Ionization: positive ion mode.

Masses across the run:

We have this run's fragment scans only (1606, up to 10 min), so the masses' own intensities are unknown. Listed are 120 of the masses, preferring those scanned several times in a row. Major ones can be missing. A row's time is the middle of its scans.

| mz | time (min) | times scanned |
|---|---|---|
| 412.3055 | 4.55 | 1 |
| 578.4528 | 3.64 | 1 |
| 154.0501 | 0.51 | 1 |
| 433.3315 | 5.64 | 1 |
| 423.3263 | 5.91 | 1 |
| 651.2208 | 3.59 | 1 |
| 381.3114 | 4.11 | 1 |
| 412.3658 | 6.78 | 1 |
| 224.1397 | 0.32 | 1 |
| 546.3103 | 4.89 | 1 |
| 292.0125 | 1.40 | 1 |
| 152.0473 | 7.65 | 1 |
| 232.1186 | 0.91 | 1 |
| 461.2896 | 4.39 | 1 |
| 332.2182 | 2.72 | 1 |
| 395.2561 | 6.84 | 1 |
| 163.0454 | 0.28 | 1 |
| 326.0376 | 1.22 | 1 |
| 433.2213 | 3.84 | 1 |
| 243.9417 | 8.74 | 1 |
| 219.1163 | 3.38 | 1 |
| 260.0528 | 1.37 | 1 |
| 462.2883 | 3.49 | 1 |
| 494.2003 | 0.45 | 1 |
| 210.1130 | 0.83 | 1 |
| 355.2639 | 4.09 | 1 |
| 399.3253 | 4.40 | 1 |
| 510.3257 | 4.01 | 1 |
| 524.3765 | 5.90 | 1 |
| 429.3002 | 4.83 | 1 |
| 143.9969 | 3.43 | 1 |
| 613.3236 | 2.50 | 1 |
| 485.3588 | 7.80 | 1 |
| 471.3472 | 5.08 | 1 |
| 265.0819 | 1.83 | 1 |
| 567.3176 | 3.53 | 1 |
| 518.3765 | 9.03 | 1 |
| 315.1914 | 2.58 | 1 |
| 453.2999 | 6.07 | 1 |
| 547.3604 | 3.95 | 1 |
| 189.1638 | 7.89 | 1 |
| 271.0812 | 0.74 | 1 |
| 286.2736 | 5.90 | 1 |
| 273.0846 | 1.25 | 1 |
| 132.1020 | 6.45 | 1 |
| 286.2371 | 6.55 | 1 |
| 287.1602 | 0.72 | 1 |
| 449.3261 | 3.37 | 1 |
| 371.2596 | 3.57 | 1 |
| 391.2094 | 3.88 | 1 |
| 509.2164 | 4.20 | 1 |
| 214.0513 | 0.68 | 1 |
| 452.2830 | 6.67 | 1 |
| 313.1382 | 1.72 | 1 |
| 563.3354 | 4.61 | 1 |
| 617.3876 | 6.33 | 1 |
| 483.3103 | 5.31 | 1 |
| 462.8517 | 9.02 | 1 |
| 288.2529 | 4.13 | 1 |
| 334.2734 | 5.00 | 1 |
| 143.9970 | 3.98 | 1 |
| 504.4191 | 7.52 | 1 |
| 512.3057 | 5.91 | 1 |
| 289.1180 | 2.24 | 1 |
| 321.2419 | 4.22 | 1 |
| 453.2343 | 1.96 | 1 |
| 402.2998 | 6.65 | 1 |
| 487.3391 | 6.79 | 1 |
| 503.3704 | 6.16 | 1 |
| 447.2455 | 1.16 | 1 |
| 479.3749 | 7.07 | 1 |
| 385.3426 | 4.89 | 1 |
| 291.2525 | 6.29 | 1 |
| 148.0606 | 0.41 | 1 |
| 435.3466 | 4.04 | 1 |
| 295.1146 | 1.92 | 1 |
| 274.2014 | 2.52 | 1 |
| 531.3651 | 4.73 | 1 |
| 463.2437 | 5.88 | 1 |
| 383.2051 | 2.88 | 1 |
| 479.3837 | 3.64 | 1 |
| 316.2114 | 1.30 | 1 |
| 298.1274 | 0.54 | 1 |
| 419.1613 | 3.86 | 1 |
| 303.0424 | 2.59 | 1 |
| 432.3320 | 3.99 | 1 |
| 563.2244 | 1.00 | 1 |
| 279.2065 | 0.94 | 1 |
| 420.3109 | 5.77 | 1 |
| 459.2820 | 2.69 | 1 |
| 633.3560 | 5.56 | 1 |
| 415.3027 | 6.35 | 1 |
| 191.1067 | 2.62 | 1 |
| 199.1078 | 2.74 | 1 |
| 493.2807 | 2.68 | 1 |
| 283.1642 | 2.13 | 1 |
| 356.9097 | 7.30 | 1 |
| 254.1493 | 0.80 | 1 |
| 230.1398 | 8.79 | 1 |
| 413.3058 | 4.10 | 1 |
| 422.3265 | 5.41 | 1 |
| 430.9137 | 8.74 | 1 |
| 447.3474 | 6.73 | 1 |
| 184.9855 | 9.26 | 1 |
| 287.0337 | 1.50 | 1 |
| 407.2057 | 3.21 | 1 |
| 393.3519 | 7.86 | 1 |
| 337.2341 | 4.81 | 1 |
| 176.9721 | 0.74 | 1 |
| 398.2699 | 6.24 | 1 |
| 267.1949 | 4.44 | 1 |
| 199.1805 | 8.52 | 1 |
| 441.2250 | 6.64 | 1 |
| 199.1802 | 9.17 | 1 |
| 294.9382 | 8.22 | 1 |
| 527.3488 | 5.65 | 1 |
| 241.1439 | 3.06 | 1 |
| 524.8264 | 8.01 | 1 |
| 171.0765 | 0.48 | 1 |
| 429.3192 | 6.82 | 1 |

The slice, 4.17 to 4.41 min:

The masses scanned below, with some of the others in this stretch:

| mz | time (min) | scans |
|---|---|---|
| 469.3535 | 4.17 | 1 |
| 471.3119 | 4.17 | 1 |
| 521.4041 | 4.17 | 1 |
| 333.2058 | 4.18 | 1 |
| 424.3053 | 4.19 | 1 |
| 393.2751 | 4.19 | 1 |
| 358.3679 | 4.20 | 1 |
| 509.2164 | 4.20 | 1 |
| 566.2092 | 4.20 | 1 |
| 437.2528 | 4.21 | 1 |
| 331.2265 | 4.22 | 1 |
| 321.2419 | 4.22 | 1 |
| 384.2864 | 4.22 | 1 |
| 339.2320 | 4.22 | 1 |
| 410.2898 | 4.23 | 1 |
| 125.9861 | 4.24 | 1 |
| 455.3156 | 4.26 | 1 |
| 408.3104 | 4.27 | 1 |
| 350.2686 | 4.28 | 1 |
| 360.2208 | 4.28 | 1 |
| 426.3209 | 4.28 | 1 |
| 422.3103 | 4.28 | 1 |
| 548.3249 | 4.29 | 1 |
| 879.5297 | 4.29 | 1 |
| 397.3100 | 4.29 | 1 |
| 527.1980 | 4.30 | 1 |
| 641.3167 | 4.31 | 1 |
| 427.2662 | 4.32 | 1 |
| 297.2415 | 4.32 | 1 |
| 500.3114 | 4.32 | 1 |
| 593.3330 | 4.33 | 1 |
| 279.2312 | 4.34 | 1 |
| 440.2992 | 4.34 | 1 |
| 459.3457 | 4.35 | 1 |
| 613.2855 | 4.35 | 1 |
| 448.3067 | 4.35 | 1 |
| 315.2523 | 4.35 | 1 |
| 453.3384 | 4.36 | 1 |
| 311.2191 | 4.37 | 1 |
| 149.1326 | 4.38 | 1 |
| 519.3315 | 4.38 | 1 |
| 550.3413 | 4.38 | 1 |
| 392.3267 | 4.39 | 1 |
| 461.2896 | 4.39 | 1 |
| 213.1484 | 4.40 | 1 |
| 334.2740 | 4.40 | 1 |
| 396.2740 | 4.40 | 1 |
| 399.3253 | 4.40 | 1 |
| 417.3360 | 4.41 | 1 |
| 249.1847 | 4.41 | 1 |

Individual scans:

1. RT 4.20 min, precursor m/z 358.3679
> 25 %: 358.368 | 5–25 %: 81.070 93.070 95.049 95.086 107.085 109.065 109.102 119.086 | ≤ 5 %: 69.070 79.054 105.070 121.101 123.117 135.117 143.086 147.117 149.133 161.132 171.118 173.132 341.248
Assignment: Candidate ion formulas, none certain: C22H48NO2+ 0.75. If right, neutral C22H47NO2, [M+H]+. Assuming C22H48NO2+: assigned product ions: 149.133 C11H17+, 135.117 C10H15+, 123.117 C9H15+, 121.101 C9H13+, 109.102 C8H13+, 107.085 C8H11+, 95.086 C7H11+, 93.070 C7H9+, 81.070 C6H9+, 79.054 C6H7+, 69.070 C5H9+.

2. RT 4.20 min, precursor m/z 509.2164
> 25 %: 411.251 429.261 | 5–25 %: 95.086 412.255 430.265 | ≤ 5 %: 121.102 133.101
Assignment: Ion C24H38NaO8S+, likely [M+Na]+ of C24H38O8S; structure open. Estimated probability 0.95.
Ranked candidates for C24H38O8S [M+Na]+: CC(CCC(=O)O)C1CCC2C3C(OS(=O)(=O)O)CC4CC(=O)CCC4(C)C3CC(O)C12C 0.07 | CC(CCC(=O)O)C1CCC2C3C(O)CC4CC(OS(=O)(=O)O)CCC4(C)C3CC(=O)C12C (in silico) 0.04 | other 0.89
Peak assignments: 95.086: C7H11+ | 121.102: C9H13+ | 133.101: C10H13+ | 411.251: C24H36NaO4+ | 429.261: C24H38NaO5+

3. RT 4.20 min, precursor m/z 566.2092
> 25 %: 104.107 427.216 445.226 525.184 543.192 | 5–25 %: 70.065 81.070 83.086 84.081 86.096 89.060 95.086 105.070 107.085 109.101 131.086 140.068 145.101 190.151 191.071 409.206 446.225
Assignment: Fragments with one fitting formula: 145.101 C11H13+, 131.086 C10H11+, 109.101 C8H13+, 107.085 C8H11+, 105.070 C8H9+, 104.107 C5H14NO+, 95.086 C7H11+, 89.060 C4H9O2+, 86.096 C5H12N+, 84.081 C5H10N+, 83.086 C6H11+, 81.070 C6H9+, 70.065 C4H8N+. Commonly read as 104.107 (choline), though other structures fit.

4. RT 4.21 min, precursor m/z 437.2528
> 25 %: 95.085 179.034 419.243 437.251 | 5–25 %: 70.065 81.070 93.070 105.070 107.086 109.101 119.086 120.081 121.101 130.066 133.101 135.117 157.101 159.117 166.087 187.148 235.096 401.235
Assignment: Mass differences fit H2O to 419.243. Fragments with one fitting formula: 159.117 C12H15+, 157.101 C12H13+, 135.117 C10H15+, 133.101 C10H13+, 130.066 C9H8N+, 121.101 C9H13+, 120.081 C8H10N+, 119.086 C9H11+, 109.101 C8H13+, 107.086 C8H11+, 105.070 C8H9+, 95.085 C7H11+, 93.070 C7H9+, 81.070 C6H9+, 70.065 C4H8N+. Commonly read as 130.066 (indole methylene), 120.081 (phenylalanine immonium), 70.065 (proline immonium), though other structures fit.

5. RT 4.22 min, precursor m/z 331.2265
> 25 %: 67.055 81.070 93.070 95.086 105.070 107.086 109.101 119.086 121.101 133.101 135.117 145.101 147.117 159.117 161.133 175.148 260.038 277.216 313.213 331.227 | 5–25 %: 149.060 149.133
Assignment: Composition C21H31O3+; not identified further. Estimated probability 0.98.
Peak assignments: 67.055: C5H7+ | 81.070: C6H9+ | 93.070: C7H9+ | 95.086: C7H11+ | 105.070: C8H9+ | 107.086: C8H11+ | 109.101: C8H13+ | 119.086: C9H11+ | 121.101: C9H13+ | 133.101: C10H13+ | 135.117: C10H15+ | 145.101: C11H13+ | 147.117: C11H15+ | 149.060: C9H9O2+ | 149.133: C11H17+ | 159.117: C12H15+ | 161.133: C12H17+ | 175.148: C13H19+ | 277.216: C18H29O2+ | 331.227: precursor

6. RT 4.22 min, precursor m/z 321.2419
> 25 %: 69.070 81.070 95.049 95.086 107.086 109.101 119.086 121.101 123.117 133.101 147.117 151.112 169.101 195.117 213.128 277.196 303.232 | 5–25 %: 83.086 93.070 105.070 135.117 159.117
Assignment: Mass differences fit H2O to 303.232. Fragments with one fitting formula: 159.117 C12H15+, 147.117 C11H15+, 135.117 C10H15+, 133.101 C10H13+, 123.117 C9H15+, 121.101 C9H13+, 119.086 C9H11+, 109.101 C8H13+, 107.086 C8H11+, 105.070 C8H9+, 95.086 C7H11+, 93.070 C7H9+, 83.086 C6H11+, 81.070 C6H9+, 69.070 C5H9+.

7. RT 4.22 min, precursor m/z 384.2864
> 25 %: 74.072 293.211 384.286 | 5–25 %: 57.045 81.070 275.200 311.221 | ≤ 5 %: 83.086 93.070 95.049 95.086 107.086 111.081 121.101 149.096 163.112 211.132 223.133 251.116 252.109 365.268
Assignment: Ion formula probably C20H38N3O4+. Estimated probability 0.50.
Peak assignments: 57.045: C2H5N2+ | 81.070: C6H9+ | 95.049: C6H7O+ | 121.101: C9H13+ | 163.112: C11H15O+ | 211.132: C12H19O3+ | 275.200: C18H27O2+ | 293.211: C18H29O3+ | 311.221: C18H31O4+ | 384.286: precursor

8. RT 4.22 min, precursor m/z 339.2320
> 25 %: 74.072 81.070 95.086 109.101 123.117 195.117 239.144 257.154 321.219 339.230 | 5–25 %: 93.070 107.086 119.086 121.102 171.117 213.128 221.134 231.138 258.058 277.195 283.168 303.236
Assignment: Composition C23H31O2+; not identified further. Estimated probability 0.95.
Ranked candidates for C23H34O4 [M+H-2H2O]+: Calcitroate, C=C1C(=CC=C2CCCC3(C)C2CCC3C(C)CC(=O)O)CC(O)CC1O 0.11 | CC(CC(=O)O)C1CCC2C3C(=O)CC4CC(=O)CCC4(C)C3CCC12C 0.07 | CC12CCCCC1CC(=O)C1C2CC(=O)C2(C)C(CCCC(=O)O)CCC12 0.05 | Digitoxigenin, CC12CCC(O)CC1CCC1C2CCC2(C)C(C3=CC(=O)OC3)CCC12O 0.05 | other 0.72
Peak assignments: 81.070: C6H9+ | 93.070: C7H9+ | 95.086: C7H11+ | 107.086: C8H11+ | 109.101: C8H13+ | 119.086: C9H11+ | 121.102: C9H13+ | 123.117: C9H15+ | 171.117: C13H15+ | 195.117: C15H15+ | 213.128: C15H17O+ | 221.134: C17H17+ | 231.138: C15H19O2+ | 239.144: C17H19O+ | 257.154: C17H21O2+ | 277.195: C21H25+ | 283.168: C19H23O2+ | 339.230: precursor

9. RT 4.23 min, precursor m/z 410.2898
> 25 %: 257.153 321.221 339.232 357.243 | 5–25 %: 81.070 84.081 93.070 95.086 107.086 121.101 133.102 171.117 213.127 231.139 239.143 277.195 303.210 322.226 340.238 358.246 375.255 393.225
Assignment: Ion C23H40NO5+, likely [M+NH4]+ of C23H36O5; structure open. Estimated probability 0.75.
Ranked candidates for C23H36O5 [M+NH4]+: 20,22-dihydrodigoxigenin, CC12CCC(O)CC1CCC1C2CC(O)C2(C)C(C3COC(=O)C3)CCC12O 0.12 | CC12CCC(O)CC1CC(=O)C1C2CC(O)C2(C)C(CCCC(=O)O)CCC12 0.05 | CCCC1(C(O)CC=CC2C(O)CC(=O)C2CC=CCCCC(=O)O)CCC1 0.04 | CC(CCC(=O)O)C1CCC2C3C(O)CC4CC(O)CCC4(C)C3CC3OC312 0.03 | other 0.76
Peak assignments: 81.070: C6H9+ | 93.070: C7H9+ | 95.086: C7H11+ | 107.086: C8H11+ | 121.101: C9H13+ | 133.102: C10H13+ | 171.117: C13H15+ | 213.127: C15H17O+ | 277.195: C21H25+ | 321.221: C23H29O+ | 339.232: C23H31O2+ | 357.243: C23H33O3+ | 375.255: C23H35O4+

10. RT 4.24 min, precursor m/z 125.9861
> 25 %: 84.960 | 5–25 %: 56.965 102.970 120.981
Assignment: Likely calcium adduct ion: CaC3H4NO2+. Estimated probability 0.65.

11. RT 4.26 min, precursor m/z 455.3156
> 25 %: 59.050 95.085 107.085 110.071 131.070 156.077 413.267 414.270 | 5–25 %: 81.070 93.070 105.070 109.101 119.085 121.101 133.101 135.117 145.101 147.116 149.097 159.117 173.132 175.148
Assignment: Ion C27H44NaO4+, likely [M+Na]+ of C27H44O4; structure open. Estimated probability 0.84.
Ranked candidates for C27H44O4 [M+Na]+: Calcitetrol, C=C1C(=CC=C2CCCC3(C)C2CCC3C(C)CCC(O)C(C)(C)O)CC(O)CC1O 0.11 | C=CCOC(=O)CCC(C)C1CCC2C3CCC4CC(O)CCC4(C)C3CC(O)C12C 0.06 | 1alpha,23S,25-trihydroxycholecalciferol, C=C1C(=CC=C2CCCC3(C)C2CCC3C(C)CC(O)CC(C)(C)O)CC(O)CC1O 0.05 | 1-alpha-25,26-dihydroxy-vitamin D3, C=C1C(=CC=C2CCCC3(C)C2CCC3C(C)CCCC(C)(O)CO)CC(O)CC1O 0.05 | other 0.73
Peak assignments: 59.050: C3H7O+ | 81.070: C6H9+ | 93.070: C7H9+ | 95.085: C7H11+ | 105.070: C8H9+ | 107.085: C8H11+ | 109.101: C8H13+ | 119.085: C9H11+ | 121.101: C9H13+ | 131.070: C6H11O3+ | 133.101: C10H13+ | 135.117: C10H15+ | 145.101: C11H13+ | 147.116: C11H15+ | 149.097: C10H13O+ | 159.117: C12H15+ | 173.132: C13H17+ | 175.148: C13H19+ | 413.267: C24H38NaO4+

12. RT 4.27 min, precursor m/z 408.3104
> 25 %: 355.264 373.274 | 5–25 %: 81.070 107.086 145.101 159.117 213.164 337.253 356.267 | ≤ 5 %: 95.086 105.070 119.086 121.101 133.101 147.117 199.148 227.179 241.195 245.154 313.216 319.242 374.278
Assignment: Tentatively 7alpha-hydroxy-3-oxo-5beta-cholan-24-oate, CC(CCC(=O)O)C1CCC2C3C(O)CC4CC(=O)CCC4(C)C3CCC12C or a related isomer (C24H38O4, [M+NH4]+). Estimated probability 0.69.
Peak assignments: 81.070: C6H9+ | 95.086: C7H11+ | 105.070: C8H9+ | 107.086: C8H11+ | 119.086: C9H11+ | 133.101: C10H13+ | 145.101: C11H13+ | 147.117: C11H15+ | 159.117: C12H15+ | 199.148: C15H19+ | 213.164: C16H21+ | 313.216: C21H29O2+ | 319.242: C24H31+ | 337.253: C24H33O+ | 355.264: C24H35O2+ | 373.274: C24H37O3+

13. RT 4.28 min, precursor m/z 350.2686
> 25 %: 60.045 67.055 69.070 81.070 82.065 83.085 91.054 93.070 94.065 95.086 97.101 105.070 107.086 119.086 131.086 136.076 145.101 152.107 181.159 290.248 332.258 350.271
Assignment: Composition C21H36NO3+; not identified further. Estimated probability 1.00.
Peak assignments: 60.045: C2H6NO+ | 67.055: C5H7+ | 69.070: C5H9+ | 81.070: C6H9+ | 82.065: C5H8N+ | 83.085: C6H11+ | 91.054: C7H7+ | 93.070: C7H9+ | 94.065: C6H8N+ | 95.086: C7H11+ | 97.101: C7H13+ | 105.070: C8H9+ | 107.086: C8H11+ | 119.086: C9H11+ | 131.086: C10H11+ | 136.076: C8H10NO+ | 145.101: C11H13+ | 152.107: C9H14NO+ | 181.159: C12H21O+ | 290.248: C19H32NO+ | 332.258: C21H34NO2+ | 350.271: precursor

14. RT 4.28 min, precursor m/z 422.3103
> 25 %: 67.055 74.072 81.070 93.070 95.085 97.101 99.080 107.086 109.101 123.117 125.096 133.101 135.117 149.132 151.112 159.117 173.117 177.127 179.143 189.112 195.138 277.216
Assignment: Probably MG 18:1;O3, C21H40O7, as [M+NH4]+. Estimated probability 0.83.
Peak assignments: 67.055: C5H7+ | 81.070: C6H9+ | 93.070: C7H9+ | 95.085: C7H11+ | 97.101: C7H13+ | 99.080: C6H11O+ | 107.086: C8H11+ | 109.101: C8H13+ | 123.117: C9H15+ | 125.096: C8H13O+ | 133.101: C10H13+ | 135.117: C10H15+ | 149.132: C11H17+ | 151.112: C10H15O+ | 159.117: C12H15+ | 173.117: C9H17O3+ | 177.127: C12H17O+ | 179.143: C12H19O+ | 189.112: C9H17O4+ | 195.138: C12H19O2+ | 277.216: C18H29O2+

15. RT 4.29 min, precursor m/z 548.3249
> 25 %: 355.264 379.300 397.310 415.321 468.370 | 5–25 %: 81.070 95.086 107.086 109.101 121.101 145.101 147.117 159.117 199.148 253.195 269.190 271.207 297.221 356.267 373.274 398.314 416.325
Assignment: Ion formula probably C27H50NO8S+.

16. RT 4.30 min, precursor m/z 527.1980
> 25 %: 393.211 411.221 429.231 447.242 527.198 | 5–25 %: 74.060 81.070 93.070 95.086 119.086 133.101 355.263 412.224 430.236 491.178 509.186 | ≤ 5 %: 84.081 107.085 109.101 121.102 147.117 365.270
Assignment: Mass differences fit 2 H2O to 491.178, SO3 to 447.242. Fragments with one fitting formula: 133.101 C10H13+, 119.086 C9H11+, 95.086 C7H11+, 93.070 C7H9+, 81.070 C6H9+, 74.060 C3H8NO+.

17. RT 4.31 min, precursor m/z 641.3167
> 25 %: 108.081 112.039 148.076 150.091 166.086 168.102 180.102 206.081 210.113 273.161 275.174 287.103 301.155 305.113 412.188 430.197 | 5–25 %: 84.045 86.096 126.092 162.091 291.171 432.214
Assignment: Fragments with one fitting formula: 126.092 C7H12NO+, 112.039 C5H6NO2+, 108.081 C7H10N+, 86.096 C5H12N+, 84.045 C4H6NO+. Commonly read as 86.096 (leucine or isoleucine immonium), 84.045 (glutamate or glutamine fragment), though other structures fit.

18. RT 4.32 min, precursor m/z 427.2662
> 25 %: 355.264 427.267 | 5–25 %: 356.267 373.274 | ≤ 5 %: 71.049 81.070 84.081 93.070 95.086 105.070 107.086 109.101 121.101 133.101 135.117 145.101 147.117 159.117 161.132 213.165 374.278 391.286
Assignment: Appears at about the same time as scan 14, and together they fit one molecule, C21H40O7, as [M+NH4]+ there and [M+Na]+ here. Going by this scan only: Fragments with one fitting formula: 161.132 C12H17+, 159.117 C12H15+, 147.117 C11H15+, 145.101 C11H13+, 135.117 C10H15+, 133.101 C10H13+, 121.101 C9H13+, 109.101 C8H13+, 107.086 C8H11+, 105.070 C8H9+, 95.086 C7H11+, 93.070 C7H9+, 84.081 C5H10N+, 81.070 C6H9+, 71.049 C4H7O+.

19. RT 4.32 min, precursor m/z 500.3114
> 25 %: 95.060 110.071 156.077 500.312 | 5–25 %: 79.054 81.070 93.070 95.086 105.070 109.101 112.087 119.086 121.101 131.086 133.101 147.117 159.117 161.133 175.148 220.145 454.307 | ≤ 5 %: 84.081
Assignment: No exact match. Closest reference: a known compound, CC(CCC(=O)O)C1CCC2C3C(O)CC4CC(NC(Cc5cnc[nH]5)C(=O)O)CCC4(C)C3CCC12C ([M+H]+ 530.3588), shifted by -30.0470 (-C2H6). Likely C28H41N3O5, observed as [M+H]+. The scaffold is a hypothesis.
Peak assignments: 79.054: C6H7+ | 81.070: C6H9+ | 93.070: C7H9+ | 95.060: C5H7N2+ | 95.086: C7H11+ | 105.070: C8H9+ | 109.101: C8H13+ | 110.071: C5H8N3+ | 112.087: C5H10N3+ | 119.086: C9H11+ | 121.101: C9H13+ | 131.086: C10H11+ | 133.101: C10H13+ | 147.117: C11H15+ | 156.077: C6H10N3O2+ | 159.117: C12H15+ | 161.133: C12H17+ | 175.148: C13H19+ | 454.307: C27H40N3O3+ | 500.312: precursor

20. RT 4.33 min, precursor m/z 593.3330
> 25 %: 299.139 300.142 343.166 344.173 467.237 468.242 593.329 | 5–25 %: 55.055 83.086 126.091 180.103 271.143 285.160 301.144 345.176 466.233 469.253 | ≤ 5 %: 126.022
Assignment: Composition C33H45N4O6+; not identified further. Estimated probability 0.94.
Peak assignments: 55.055: C4H7+ | 83.086: C6H11+ | 126.091: C7H12NO+ | 180.103: C10H14NO2+ | 285.160: C17H21N2O2+ | 299.139: C17H19N2O3+ | 300.142: C12H20N4O5+• | 343.166: C19H23N2O4+ | 344.173: C19H24N2O4+• | 466.233: C26H32N3O5+ | 593.329: precursor

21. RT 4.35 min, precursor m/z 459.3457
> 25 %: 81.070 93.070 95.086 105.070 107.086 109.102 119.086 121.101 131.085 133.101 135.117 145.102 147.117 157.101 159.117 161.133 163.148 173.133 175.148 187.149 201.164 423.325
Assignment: Mass differences fit 2 H2O to 423.325. Fragments with one fitting formula: 173.133 C13H17+, 163.148 C12H19+, 161.133 C12H17+, 159.117 C12H15+, 157.101 C12H13+, 147.117 C11H15+, 145.102 C11H13+, 135.117 C10H15+, 133.101 C10H13+, 131.085 C10H11+, 121.101 C9H13+, 119.086 C9H11+, 109.102 C8H13+, 107.086 C8H11+, 105.070 C8H9+, 95.086 C7H11+, 93.070 C7H9+, 81.070 C6H9+.

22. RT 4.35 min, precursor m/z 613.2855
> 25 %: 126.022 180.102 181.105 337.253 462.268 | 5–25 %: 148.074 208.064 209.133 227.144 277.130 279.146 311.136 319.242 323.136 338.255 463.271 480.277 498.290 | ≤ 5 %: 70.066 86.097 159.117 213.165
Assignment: Tentatively 3-Sulfocholyltaurine, CC(CCC(=O)NCCS(=O)(=O)O)C1CCC2C3C(O)CC4CC(OS(=O)(=O)O)CCC4(C)C3CC(O)C12C or a related isomer (C26H45NO10S2, [M+NH4]+). Estimated probability 0.51.
Ranked candidates for C26H45NO10S2 [M+NH4]+: 3-Sulfocholyltaurine, CC(CCC(=O)NCCS(=O)(=O)O)C1CCC2C3C(O)CC4CC(OS(=O)(=O)O)CCC4(C)C3CC(O)C12C 0.13 | CC(CCC(=O)NCCS(=O)(=O)O)C1CCC2C3C(OS(=O)(=O)O)CC4CC(O)CCC4(C)C3CC(O)C12C 0.06 | CC(CCC(=O)NCCS(=O)(=O)O)C1CCC2C3C(OS(=O)(=O)O)C(O)C4CC(O)CCC4(C)C3CCC12C 0.04 | other 0.77
Peak assignments: 86.097: C5H12N+ | 126.022: C2H8NO3S+ | 180.102: C10H14NO2+ | 208.064: C7H14NO4S+ | 209.133: C16H17+ | 227.144: C16H19O+ | 277.130: C13H25O2S2+ | 462.268: C22H40NO9+ | 498.290: C23H48NO6S2+

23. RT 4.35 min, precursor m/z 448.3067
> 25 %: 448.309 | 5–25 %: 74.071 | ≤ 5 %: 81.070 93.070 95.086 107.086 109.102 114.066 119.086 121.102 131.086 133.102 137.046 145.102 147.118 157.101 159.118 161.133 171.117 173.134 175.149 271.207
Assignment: Ion formula probably C26H42NO5+. This scan alone may not settle the call. Estimated probability 0.78.
Peak assignments: 81.070: C6H9+ | 93.070: C7H9+ | 95.086: C7H11+ | 107.086: C8H11+ | 109.102: C8H13+ | 119.086: C9H11+ | 121.102: C9H13+ | 131.086: C10H11+ | 133.102: C10H13+ | 145.102: C11H13+ | 147.118: C11H15+ | 157.101: C12H13+ | 159.118: C12H15+ | 161.133: C12H17+ | 171.117: C13H15+ | 173.134: C13H17+ | 175.149: C13H19+ | 271.207: C19H27O+ | 448.309: precursor

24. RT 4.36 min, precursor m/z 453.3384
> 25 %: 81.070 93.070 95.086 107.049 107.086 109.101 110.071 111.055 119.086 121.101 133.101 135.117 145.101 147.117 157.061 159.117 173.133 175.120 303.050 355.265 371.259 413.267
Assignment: Ion formula probably C30H45O3+. Estimated probability 0.86.
Peak assignments: 81.070: C6H9+ | 93.070: C7H9+ | 95.086: C7H11+ | 107.049: C7H7O+ | 107.086: C8H11+ | 109.101: C8H13+ | 119.086: C9H11+ | 121.101: C9H13+ | 133.101: C10H13+ | 135.117: C10H15+ | 145.101: C11H13+ | 147.117: C11H15+ | 159.117: C12H15+ | 173.133: C13H17+ | 355.265: C24H35O2+ | 371.259: C24H35O3+

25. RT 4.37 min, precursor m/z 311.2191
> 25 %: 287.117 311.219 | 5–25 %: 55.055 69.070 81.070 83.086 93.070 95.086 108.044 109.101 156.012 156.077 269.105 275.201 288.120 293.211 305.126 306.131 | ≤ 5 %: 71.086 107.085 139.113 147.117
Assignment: Fragments with one fitting formula: 109.101 C8H13+, 107.085 C8H11+, 95.086 C7H11+, 93.070 C7H9+, 83.086 C6H11+, 81.070 C6H9+, 71.086 C5H11+, 69.070 C5H9+, 55.055 C4H7+.

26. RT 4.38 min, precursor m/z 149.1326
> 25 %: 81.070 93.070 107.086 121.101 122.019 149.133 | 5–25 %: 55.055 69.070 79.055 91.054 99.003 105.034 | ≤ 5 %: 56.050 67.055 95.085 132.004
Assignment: Composition C11H17+; not identified further. Estimated probability 1.00.
Peak assignments: 55.055: C4H7+ | 67.055: C5H7+ | 69.070: C5H9+ | 79.055: C6H7+ | 81.070: C6H9+ | 91.054: C7H7+ | 93.070: C7H9+ | 107.086: C8H11+ | 121.101: C9H13+ | 149.133: precursor

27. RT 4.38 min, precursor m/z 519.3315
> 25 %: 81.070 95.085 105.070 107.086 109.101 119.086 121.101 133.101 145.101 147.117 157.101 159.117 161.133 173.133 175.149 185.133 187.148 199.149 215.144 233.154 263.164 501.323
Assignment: Mass differences fit H2O to 501.323. Fragments with one fitting formula: 173.133 C13H17+, 161.133 C12H17+, 159.117 C12H15+, 157.101 C12H13+, 147.117 C11H15+, 145.101 C11H13+, 133.101 C10H13+, 121.101 C9H13+, 119.086 C9H11+, 109.101 C8H13+, 107.086 C8H11+, 105.070 C8H9+, 95.085 C7H11+, 81.070 C6H9+.

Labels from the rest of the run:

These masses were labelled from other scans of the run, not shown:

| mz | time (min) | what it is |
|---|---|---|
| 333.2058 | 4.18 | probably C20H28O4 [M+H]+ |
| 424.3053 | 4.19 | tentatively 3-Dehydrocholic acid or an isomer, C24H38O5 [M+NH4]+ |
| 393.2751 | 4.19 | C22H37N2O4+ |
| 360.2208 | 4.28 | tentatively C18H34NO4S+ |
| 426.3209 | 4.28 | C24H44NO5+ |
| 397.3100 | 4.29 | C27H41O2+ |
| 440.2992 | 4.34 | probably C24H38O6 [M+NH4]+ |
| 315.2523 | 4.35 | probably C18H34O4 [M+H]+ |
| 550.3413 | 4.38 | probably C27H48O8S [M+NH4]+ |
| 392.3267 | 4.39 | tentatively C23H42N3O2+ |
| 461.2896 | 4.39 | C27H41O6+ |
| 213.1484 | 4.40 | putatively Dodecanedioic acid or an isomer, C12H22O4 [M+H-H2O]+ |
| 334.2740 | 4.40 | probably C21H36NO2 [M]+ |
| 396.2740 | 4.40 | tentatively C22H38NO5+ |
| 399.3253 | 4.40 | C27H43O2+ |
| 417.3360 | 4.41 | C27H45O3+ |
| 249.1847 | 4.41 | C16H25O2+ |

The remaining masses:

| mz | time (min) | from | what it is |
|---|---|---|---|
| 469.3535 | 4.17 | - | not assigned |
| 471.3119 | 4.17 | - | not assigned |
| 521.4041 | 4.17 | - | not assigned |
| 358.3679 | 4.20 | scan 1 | not assigned |
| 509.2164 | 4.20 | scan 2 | probably C24H38O8S [M+Na]+ |
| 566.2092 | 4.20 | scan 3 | not assigned |
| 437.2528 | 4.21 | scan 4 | not assigned |
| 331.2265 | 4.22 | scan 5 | C21H31O3+ |
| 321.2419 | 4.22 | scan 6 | not assigned |
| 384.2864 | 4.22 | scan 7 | tentatively C20H38N3O4+ |
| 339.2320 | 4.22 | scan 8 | C23H31O2+ |
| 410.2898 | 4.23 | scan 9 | probably C23H36O5 [M+NH4]+ |
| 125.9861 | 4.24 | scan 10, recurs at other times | probably a calcium adduct ion (perhaps background, or a peak's tail) |
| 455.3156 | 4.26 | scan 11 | probably C27H44O4 [M+Na]+ |
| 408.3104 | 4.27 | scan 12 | tentatively 7alpha-hydroxy-3-oxo-5beta-cholan-24-oate or an isomer, C24H38O4 [M+NH4]+ |
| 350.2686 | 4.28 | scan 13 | C21H36NO3+ |
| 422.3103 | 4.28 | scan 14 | likely MG 18:1;O3, C21H40O7 [M+NH4]+ |
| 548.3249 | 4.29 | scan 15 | tentatively C27H50NO8S+ |
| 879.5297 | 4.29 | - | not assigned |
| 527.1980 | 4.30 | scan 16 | not assigned |
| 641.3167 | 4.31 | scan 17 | not assigned |
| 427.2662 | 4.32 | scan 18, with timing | probably [M+Na]+ of the molecule that gives 422.3103 (likely MG 18:1;O3) |
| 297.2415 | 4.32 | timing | probably [M+H-H2O]+ of the molecule that gives 315.2523 (C18H34O4) |
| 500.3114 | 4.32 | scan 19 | probably C28H41N3O5 [M+H]+ |
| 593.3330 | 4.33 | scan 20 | C33H45N4O6+ |
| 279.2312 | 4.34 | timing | probably [M+H-2H2O]+ of the molecule that gives 315.2523 (C18H34O4) |
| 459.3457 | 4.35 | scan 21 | not assigned |
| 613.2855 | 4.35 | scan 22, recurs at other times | tentatively 3-Sulfocholyltaurine or an isomer, C26H45NO10S2 [M+NH4]+ (perhaps background, or a peak's tail) |
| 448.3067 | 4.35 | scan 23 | tentatively C26H42NO5+ |
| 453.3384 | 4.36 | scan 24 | tentatively C30H45O3+ |
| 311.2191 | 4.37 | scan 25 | not assigned |
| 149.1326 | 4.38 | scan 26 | C11H17+ |
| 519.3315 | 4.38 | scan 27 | not assigned |

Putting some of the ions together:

- At 4.28 min, 2 masses probably come from one molecule, likely MG 18:1;O3 (C21H40O7): 422.3103 [M+NH4]+ and 427.2662 [M+Na]+.
- At 4.35 min, 3 masses probably come from one molecule, C18H34O4: 315.2523 [M+H]+, 297.2415 [M+H-H2O]+ and 279.2312 [M+H-2H2O]+.